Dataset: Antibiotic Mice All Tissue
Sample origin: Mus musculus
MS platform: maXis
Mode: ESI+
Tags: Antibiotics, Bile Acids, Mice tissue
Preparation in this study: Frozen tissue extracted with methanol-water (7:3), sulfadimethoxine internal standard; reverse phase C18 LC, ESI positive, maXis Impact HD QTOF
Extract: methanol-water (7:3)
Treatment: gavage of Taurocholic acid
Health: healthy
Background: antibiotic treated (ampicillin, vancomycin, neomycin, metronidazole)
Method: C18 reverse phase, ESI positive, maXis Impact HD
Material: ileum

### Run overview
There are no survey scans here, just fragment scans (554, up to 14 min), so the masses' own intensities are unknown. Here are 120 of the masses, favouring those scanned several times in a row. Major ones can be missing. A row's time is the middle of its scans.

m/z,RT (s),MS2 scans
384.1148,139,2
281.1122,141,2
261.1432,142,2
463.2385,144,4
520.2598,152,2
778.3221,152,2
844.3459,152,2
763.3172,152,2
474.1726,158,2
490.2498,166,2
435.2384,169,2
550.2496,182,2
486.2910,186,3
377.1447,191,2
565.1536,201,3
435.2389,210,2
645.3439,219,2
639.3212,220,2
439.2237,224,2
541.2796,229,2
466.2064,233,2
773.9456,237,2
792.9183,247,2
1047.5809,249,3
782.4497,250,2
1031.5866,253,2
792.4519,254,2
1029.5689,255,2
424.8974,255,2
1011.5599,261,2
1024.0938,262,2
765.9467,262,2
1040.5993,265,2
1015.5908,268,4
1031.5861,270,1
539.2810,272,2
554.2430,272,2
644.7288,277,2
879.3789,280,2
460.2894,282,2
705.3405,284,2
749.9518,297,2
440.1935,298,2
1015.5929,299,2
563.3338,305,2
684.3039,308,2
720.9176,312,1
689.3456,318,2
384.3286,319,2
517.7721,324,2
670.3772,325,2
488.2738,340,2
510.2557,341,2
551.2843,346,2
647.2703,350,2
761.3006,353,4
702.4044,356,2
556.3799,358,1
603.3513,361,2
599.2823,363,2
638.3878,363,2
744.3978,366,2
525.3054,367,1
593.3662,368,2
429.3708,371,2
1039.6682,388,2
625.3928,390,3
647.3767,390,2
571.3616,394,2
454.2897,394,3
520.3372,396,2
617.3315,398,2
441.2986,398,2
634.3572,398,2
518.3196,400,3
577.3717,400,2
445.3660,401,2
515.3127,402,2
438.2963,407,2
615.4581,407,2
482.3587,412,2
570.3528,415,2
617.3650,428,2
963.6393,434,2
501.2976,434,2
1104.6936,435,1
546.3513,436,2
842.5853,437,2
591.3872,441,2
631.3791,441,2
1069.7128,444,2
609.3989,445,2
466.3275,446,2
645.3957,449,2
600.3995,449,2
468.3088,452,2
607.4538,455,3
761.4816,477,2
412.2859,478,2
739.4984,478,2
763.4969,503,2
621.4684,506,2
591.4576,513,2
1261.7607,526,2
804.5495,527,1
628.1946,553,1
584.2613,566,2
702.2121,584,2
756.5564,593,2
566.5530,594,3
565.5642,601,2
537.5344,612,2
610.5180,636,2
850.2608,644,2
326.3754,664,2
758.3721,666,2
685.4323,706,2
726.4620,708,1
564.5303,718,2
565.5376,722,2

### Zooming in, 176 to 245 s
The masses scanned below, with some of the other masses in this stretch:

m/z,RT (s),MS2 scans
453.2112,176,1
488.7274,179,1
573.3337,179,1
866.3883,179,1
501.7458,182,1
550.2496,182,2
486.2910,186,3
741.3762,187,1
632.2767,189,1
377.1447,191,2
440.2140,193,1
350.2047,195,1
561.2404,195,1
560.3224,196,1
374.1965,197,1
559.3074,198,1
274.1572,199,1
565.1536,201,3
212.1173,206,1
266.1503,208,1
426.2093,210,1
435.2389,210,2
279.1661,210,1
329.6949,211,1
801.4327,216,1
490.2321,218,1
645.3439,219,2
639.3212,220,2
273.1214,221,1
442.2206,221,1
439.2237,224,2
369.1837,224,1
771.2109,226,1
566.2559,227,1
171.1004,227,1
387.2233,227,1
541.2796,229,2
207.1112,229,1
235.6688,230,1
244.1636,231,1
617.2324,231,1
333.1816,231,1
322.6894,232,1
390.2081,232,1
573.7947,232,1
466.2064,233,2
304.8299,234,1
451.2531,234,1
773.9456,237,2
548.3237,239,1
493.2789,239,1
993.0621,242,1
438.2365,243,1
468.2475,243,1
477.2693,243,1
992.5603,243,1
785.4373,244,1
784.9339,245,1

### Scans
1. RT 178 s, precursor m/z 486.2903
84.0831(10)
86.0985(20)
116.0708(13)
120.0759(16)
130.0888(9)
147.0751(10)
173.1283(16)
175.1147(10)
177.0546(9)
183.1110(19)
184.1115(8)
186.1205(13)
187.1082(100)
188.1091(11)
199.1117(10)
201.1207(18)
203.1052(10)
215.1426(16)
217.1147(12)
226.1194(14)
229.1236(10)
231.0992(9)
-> Likely formula C22H39N5O7 ([M+H]+, ion C22H40N5O7+). Likely class: Polypeptides. A better scan would help confirm this.
Peak formulas, by exact mass: 116.0708 C5H10NO2+; 120.0759 C3H10N3O2+; 173.1283 C8H17N2O2+; 177.0546 C10H9O3+; 183.1110 C7H13N5O+•; 187.1082 C8H15N2O3+; 199.1117 C14H15O+; 203.1052 C13H15O2+; 215.1426 C15H19O+; 226.1194 C12H18O4+•

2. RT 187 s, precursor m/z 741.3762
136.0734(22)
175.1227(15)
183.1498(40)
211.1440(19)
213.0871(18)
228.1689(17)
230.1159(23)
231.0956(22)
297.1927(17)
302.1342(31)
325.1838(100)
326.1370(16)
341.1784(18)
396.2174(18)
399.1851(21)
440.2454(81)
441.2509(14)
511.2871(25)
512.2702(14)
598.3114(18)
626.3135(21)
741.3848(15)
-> Ion formula probably C32H53N8O12+.
Peak formulas, by exact mass: 175.1227 C11H15N2+; 211.1440 C11H19N2O2+; 231.0956 C7H13N5O4+•; 326.1370 C19H20NO4+; 440.2454 C15H34N7O8+; 598.3114 C30H42N6O7+•

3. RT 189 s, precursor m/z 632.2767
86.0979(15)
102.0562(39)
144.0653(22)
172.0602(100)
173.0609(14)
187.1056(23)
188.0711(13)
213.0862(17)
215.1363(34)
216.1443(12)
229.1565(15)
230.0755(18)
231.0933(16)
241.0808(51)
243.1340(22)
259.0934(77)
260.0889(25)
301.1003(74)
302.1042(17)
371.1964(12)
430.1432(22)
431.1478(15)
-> Ion formula probably C26H42N5O13+.
Peak formulas, by exact mass: 144.0653 C6H10NO3+; 172.0602 C7H10NO4+; 188.0711 C11H10NO2+; 213.0862 C9H13N2O4+; 216.1443 C8H18N5O2+; 229.1565 C14H19N3+•; 230.0755 C8H12N3O5+; 231.0933 C4H15N4O7+; 241.0808 C10H13N2O5+; 243.1340 C11H19N2O4+; 259.0934 C13H13N3O3+•; 371.1964 C21H27N2O4+; 430.1432 C17H24N3O10+
Candidates for C26H41N5O13 [M+H]+, with the chance of each: CC(=O)NC(CCC(=O)O)C(=O)NC(CCC(=O)O)C(=O)NC(CCC(=O)O)C(=O)NC(CC(C)C)C(=O)NC(C)C(=O)O (in silico) 0.08; CCC(C)C(NC(=O)C(CCC(=O)O)NC(=O)C(CCC(=O)O)NC(=O)C(CCC(=O)O)NC(C)=O)C(=O)NC(C)C(=O)O (in silico) 0.03; other 0.89

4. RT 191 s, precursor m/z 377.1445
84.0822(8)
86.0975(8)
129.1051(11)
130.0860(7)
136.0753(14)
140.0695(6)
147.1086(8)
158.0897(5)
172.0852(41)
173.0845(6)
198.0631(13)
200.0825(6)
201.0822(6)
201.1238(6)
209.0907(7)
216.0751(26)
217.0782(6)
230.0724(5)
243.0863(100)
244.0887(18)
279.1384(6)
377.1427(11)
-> Tentatively Riboflavin, Cc1cc2nc3c(=O)[nH]c(=O)nc-3n(CC(O)C(O)C(O)CO)c2cc1C (C17H20N4O6, [M+H]+). Likely class: Pteridines and derivatives.
Peak formulas, by exact mass: 130.0860 C6H12NO2+; 136.0753 C8H10NO+; 140.0695 C7H10NO2+; 198.0631 C8H10N2O4+•; 201.1238 C9H17N2O3+; 209.0907 C10H13N2O3+; 216.0751 C11H10N3O2+; 377.1427 precursor
Candidates for C17H20N4O6 [M+H]+, with the chance of each: Riboflavin, Cc1cc2nc3c(=O)[nH]c(=O)nc-3n(CC(O)C(O)C(O)CO)c2cc1C 0.58; Cc1ccc2c(nc3c(=O)[nH]c(=O)nc-3n2CC(O)C(O)C(O)CO)c1C 0.08; other 0.34

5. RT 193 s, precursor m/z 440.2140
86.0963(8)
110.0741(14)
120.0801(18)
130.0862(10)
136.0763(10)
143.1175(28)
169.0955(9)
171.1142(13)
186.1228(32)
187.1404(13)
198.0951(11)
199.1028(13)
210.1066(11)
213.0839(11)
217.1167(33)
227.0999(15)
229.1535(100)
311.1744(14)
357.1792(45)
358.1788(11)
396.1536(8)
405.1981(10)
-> Small ions: 130.0862 C6H12NO2+, 120.0801 C8H10N+, 86.0963 C5H12N+.

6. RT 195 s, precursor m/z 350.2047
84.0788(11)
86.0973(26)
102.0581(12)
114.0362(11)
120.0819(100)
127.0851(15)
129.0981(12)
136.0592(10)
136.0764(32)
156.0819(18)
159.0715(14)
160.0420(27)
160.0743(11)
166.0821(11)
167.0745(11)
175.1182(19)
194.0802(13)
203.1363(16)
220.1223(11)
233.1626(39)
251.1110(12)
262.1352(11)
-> Ion formula probably C18H28N3O4+. A better scan would help confirm this.

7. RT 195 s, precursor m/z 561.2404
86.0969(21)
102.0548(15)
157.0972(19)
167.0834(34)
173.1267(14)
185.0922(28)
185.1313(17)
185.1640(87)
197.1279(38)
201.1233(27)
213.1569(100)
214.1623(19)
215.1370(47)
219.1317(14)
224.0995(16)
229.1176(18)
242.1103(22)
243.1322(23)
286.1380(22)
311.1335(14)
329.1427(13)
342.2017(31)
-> Small ions: 102.0548 C4H8NO2+, 86.0969 C5H12N+.

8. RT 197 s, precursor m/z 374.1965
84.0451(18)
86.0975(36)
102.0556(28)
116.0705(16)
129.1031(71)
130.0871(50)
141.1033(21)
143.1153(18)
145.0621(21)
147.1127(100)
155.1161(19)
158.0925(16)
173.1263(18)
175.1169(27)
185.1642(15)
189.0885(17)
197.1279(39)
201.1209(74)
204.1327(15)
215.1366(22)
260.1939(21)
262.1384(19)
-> Small ions: 116.0705 C5H10NO2+.

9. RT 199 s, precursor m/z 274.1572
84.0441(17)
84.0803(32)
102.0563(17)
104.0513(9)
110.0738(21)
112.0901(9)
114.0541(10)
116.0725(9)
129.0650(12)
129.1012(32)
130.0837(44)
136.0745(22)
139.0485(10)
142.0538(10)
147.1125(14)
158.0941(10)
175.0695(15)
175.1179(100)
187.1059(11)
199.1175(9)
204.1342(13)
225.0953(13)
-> Small ions: 147.1125 C6H15N2O2+, 129.0650 C5H9N2O2+, 114.0541 C5H8NO2+, 84.0803 C5H10N+, 84.0441 C4H6NO+.

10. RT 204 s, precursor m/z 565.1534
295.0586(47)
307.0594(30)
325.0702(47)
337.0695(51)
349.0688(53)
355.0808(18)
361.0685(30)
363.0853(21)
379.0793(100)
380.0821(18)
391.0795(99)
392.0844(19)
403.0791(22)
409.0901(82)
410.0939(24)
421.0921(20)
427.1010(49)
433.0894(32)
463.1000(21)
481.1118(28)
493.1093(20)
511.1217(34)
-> The ion is C26H29O14+.

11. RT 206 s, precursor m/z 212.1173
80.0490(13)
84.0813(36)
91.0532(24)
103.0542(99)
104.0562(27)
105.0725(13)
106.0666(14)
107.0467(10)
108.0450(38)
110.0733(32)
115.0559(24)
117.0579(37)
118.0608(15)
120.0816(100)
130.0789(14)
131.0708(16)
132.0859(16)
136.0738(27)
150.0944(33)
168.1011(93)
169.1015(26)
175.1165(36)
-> Small ions: 103.0542 C8H7+, 91.0532 C7H7+, 84.0813 C5H10N+, 80.0490 C5H6N+.

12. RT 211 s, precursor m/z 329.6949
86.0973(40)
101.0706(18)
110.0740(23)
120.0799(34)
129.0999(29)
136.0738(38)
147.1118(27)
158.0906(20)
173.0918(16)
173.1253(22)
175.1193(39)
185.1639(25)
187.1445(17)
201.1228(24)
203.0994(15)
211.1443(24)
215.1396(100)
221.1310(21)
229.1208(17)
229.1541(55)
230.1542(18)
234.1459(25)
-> Small ions: 120.0799 C8H10N+, 101.0706 C4H9N2O+.

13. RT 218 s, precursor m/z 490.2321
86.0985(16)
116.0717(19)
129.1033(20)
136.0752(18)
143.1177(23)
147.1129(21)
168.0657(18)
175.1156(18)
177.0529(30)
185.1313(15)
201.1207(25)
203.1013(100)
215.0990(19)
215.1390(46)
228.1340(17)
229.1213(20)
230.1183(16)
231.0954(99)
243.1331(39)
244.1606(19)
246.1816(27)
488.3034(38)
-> Small ions: 168.0657 C8H10NO3+, 143.1177 C7H15N2O+.

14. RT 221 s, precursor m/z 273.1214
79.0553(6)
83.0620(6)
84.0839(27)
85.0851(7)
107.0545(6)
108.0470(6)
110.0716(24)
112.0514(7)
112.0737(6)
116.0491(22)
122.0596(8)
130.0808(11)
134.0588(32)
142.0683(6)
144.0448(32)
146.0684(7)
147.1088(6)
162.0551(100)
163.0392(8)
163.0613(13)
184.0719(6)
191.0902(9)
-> Small ions: 116.0491 C8H6N+.

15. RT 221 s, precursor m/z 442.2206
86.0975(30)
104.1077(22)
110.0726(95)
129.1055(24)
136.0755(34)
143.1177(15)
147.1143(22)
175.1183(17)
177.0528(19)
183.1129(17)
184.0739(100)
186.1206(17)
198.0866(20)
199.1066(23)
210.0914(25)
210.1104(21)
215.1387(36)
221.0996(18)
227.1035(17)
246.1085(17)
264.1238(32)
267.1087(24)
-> Small ions: 143.1177 C7H15N2O+, 136.0755 C8H10NO+.

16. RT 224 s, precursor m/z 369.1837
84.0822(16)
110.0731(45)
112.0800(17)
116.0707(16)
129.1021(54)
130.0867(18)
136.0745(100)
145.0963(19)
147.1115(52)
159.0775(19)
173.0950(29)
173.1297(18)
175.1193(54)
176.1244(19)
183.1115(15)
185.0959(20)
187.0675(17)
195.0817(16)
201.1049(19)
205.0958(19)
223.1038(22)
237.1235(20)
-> Small ions: 145.0963 C6H13N2O2+, 130.0867 C6H12NO2+, 129.1021 C6H13N2O+, 116.0707 C5H10NO2+.

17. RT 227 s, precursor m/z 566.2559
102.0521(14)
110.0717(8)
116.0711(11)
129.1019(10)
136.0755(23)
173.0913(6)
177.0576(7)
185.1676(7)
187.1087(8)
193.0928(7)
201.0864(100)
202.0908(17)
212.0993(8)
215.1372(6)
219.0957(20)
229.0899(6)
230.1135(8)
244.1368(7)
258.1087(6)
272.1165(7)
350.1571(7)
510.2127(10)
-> Small ions: 173.0913 C7H13N2O3+, 136.0755 C8H10NO+, 116.0711 C5H10NO2+.

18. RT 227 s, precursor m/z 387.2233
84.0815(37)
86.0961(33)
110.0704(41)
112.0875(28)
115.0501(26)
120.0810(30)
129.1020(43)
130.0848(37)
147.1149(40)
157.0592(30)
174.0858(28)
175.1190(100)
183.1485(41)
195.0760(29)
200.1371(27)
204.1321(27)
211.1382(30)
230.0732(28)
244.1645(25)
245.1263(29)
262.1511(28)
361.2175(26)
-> Small ions: 129.1020 C6H13N2O+, 120.0810 C8H10N+, 115.0501 C4H7N2O2+, 110.0704 C5H8N3+, 86.0961 C5H12N+.

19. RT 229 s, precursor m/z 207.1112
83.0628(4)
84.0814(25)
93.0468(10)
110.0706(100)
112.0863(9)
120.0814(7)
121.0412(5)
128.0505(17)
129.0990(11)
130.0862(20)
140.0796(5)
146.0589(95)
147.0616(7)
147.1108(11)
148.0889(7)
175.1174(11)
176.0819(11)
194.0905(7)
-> Small ions: 130.0862 C6H12NO2+, 112.0863 C5H10N3+, 84.0814 C5H10N+.

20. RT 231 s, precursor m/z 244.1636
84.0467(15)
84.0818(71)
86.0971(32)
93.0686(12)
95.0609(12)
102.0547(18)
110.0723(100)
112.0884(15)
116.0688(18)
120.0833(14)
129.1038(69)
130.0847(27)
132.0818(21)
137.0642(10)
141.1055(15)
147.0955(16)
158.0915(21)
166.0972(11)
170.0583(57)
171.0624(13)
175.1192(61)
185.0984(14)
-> Small ions: 158.0915 C6H12N3O2+, 102.0547 C4H8NO2+.

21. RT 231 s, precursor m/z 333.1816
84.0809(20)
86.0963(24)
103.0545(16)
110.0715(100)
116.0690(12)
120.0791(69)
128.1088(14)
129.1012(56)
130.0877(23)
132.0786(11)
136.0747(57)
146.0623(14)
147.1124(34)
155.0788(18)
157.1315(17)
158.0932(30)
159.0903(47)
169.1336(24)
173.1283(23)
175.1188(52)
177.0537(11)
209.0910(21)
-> Small ions: 169.1336 C9H17N2O+, 147.1124 C6H15N2O2+, 103.0545 C8H7+, 86.0963 C5H12N+, 84.0809 C5H10N+.

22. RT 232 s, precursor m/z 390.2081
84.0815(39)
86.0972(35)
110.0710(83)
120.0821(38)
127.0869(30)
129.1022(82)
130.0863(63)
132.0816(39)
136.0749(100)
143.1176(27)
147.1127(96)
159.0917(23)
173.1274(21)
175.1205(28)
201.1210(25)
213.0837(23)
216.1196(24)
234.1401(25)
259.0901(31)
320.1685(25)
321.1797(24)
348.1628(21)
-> Losses from the precursor: C3H6 to 348.1628. Small ions: 159.0917 C10H11N2+, 147.1127 C6H15N2O2+, 143.1176 C7H15N2O+, 130.0863 C6H12NO2+, 129.1022 C6H13N2O+, 127.0869 C6H11N2O+.

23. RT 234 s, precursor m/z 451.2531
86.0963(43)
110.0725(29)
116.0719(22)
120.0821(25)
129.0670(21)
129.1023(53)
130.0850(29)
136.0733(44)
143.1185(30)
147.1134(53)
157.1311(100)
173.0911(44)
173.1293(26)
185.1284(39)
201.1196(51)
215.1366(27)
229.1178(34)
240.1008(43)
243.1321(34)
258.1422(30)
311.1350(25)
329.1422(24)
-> Small ions: 173.0911 C7H13N2O3+, 129.1023 C6H13N2O+, 86.0963 C5H12N+.

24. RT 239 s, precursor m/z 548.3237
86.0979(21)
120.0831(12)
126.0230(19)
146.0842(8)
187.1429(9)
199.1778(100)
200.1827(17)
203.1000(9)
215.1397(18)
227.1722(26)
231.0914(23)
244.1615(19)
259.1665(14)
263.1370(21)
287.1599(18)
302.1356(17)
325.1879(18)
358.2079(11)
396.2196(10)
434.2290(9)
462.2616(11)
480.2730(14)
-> Ion formula probably C27H50NO8S+. This spectrum alone may not be enough to confirm it.

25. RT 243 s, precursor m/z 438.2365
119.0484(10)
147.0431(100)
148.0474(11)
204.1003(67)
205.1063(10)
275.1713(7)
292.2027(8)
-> Tentative: Dicoumaroyl Spermidine (C25H31N3O4, [M+H]+), C(CCCNC(=O)C=Cc1ccc(O)cc1)NCCCNC(=O)C=Cc1ccc(O)cc1, or a close isomer. (Benzene and substituted derivatives).
Peak formulas, by exact mass: 119.0484 C8H7O+; 147.0431 C9H7O2+; 204.1003 C12H14NO2+

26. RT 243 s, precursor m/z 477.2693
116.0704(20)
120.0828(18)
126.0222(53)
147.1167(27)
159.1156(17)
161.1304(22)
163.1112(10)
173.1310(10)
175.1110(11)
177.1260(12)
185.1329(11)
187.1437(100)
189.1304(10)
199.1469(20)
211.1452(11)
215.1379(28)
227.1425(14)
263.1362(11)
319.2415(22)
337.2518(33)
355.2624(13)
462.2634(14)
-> Likely formula C24H36N4O6 ([M+H]+, ion C24H37N4O6+).
Peak formulas, by exact mass: 116.0704 C5H10NO2+; 147.1167 C11H15+; 159.1156 C12H15+; 163.1112 C11H15O+; 175.1110 C12H15O+; 185.1329 C14H17+; 187.1437 C9H19N2O2+; 199.1469 C15H19+; 215.1379 C10H19N2O3+; 227.1425 C16H19O+; 337.2518 C22H31N3+•; 355.2624 C22H33N3O+•

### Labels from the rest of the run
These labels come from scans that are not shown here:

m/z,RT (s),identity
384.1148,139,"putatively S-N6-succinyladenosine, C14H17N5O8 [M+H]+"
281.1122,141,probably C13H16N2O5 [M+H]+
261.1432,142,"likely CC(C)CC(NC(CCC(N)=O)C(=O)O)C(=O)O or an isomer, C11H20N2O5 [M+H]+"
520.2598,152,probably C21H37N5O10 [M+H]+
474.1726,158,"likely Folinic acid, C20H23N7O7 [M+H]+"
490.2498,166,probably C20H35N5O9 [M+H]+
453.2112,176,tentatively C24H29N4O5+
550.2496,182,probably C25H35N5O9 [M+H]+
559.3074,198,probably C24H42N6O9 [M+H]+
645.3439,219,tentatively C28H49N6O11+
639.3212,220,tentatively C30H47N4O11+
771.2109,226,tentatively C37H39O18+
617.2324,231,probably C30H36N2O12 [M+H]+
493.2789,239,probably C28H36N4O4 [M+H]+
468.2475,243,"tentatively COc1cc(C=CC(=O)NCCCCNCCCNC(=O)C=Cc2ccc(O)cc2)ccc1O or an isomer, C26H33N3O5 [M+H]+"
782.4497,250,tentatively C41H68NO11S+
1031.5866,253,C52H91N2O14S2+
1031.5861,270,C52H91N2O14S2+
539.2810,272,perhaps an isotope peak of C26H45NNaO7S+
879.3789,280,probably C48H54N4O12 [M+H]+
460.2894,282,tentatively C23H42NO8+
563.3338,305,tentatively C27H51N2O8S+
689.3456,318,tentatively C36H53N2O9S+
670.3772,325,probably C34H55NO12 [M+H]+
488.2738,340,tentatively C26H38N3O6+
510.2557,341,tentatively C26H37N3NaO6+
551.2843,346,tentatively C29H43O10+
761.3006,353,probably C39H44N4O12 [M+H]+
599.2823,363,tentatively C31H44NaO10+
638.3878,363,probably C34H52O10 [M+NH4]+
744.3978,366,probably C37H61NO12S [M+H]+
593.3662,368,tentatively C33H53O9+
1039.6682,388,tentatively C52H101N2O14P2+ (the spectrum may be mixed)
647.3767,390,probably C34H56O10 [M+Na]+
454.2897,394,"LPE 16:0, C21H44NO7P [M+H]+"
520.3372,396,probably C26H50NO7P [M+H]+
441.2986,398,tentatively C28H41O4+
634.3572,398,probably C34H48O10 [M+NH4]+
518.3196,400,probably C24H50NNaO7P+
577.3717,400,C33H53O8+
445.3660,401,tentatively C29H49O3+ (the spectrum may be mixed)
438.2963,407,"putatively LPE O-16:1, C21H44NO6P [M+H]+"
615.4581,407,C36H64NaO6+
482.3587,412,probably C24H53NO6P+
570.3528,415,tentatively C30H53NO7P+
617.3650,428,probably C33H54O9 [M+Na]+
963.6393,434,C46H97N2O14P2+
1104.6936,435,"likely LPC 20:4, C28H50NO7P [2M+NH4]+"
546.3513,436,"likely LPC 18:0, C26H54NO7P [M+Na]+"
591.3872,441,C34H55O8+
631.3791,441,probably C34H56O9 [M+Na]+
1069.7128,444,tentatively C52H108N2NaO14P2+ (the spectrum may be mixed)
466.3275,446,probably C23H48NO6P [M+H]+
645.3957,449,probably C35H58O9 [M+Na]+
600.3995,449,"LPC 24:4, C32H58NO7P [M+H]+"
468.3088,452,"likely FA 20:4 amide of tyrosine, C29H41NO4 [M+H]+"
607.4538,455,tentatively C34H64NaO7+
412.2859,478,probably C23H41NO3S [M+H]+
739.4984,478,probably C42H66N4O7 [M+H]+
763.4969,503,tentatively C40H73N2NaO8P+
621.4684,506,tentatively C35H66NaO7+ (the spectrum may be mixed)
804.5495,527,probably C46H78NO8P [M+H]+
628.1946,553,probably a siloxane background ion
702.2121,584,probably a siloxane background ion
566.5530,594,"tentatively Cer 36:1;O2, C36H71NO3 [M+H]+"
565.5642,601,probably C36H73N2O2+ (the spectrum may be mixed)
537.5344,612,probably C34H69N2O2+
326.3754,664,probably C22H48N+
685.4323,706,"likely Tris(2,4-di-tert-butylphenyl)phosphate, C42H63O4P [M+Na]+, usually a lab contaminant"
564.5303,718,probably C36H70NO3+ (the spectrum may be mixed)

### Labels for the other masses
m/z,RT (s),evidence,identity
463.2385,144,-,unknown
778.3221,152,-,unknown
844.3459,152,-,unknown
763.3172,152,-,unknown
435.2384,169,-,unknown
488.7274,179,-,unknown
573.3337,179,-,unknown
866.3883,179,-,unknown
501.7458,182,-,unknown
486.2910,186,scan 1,probably C22H39N5O7 [M+H]+
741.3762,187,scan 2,tentatively C32H53N8O12+
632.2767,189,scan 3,tentatively C26H42N5O13+
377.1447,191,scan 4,"tentatively Riboflavin, C17H20N4O6 [M+H]+"
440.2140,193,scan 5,unknown
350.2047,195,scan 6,tentatively C18H28N3O4+
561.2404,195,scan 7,unknown
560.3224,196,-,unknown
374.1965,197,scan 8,unknown
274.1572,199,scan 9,unknown
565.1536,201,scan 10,probably C26H29O14+
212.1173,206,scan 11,unknown
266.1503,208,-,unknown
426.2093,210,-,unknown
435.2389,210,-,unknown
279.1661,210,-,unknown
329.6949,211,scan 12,unknown
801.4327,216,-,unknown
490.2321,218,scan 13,unknown
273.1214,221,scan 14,unknown
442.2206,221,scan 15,unknown
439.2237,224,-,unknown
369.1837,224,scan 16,unknown
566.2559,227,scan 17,unknown
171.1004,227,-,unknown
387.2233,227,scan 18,unknown
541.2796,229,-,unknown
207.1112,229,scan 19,unknown
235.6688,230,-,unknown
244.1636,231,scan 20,unknown
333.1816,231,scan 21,unknown
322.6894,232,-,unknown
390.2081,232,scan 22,unknown
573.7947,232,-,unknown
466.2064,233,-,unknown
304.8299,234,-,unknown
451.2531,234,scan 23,unknown
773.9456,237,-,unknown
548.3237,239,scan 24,tentatively C27H50NO8S+
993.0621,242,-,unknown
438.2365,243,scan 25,"tentatively Dicoumaroyl Spermidine or an isomer, C25H31N3O4 [M+H]+"
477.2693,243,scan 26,probably C24H36N4O6 [M+H]+
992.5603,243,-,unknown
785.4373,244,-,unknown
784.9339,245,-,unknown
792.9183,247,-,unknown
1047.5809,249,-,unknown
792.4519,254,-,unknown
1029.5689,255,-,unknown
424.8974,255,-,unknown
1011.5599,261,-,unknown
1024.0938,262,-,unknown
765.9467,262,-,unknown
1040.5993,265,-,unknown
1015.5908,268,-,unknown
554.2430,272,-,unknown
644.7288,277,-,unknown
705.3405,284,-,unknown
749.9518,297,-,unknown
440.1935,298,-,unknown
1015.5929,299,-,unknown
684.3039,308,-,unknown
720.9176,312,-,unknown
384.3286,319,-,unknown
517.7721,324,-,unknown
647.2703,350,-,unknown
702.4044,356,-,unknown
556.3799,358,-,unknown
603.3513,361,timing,probably [M+H-H2O]+ of the molecule that gives 638.3878 (C34H52O10)
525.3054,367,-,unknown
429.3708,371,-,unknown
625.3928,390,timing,probably [M+H]+ of the molecule that gives 647.3767 (C34H56O10)
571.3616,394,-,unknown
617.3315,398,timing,probably [M+H]+ of the molecule that gives 634.3572 (C34H48O10)
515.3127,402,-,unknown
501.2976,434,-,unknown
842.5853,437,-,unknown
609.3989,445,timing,probably [M+H]+ of the molecule that gives 631.3791 (C34H56O9)
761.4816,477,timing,probably [M+Na]+ of the molecule that gives 739.4984 (C42H66N4O7)
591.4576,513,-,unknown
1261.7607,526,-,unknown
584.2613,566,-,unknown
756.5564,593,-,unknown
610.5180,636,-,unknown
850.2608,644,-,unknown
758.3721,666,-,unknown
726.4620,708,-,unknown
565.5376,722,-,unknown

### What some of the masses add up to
- At 363 s, 2 masses probably come from one molecule, C34H52O10: 638.3878 [M+NH4]+ and 603.3513 [M+H-H2O]+.
- At 390 s, 2 masses probably come from one molecule, C34H56O10: 647.3767 [M+Na]+ and 625.3928 [M+H]+.
- At 398 s, 2 masses probably come from one molecule, C34H48O10: 634.3572 [M+NH4]+ and 617.3315 [M+H]+.
- At 441 s, 2 masses probably come from one molecule, C34H56O9: 631.3791 [M+Na]+ and 609.3989 [M+H]+.
- At 478 s, 2 masses probably come from one molecule, C42H66N4O7: 739.4984 [M+H]+ and 761.4816 [M+Na]+.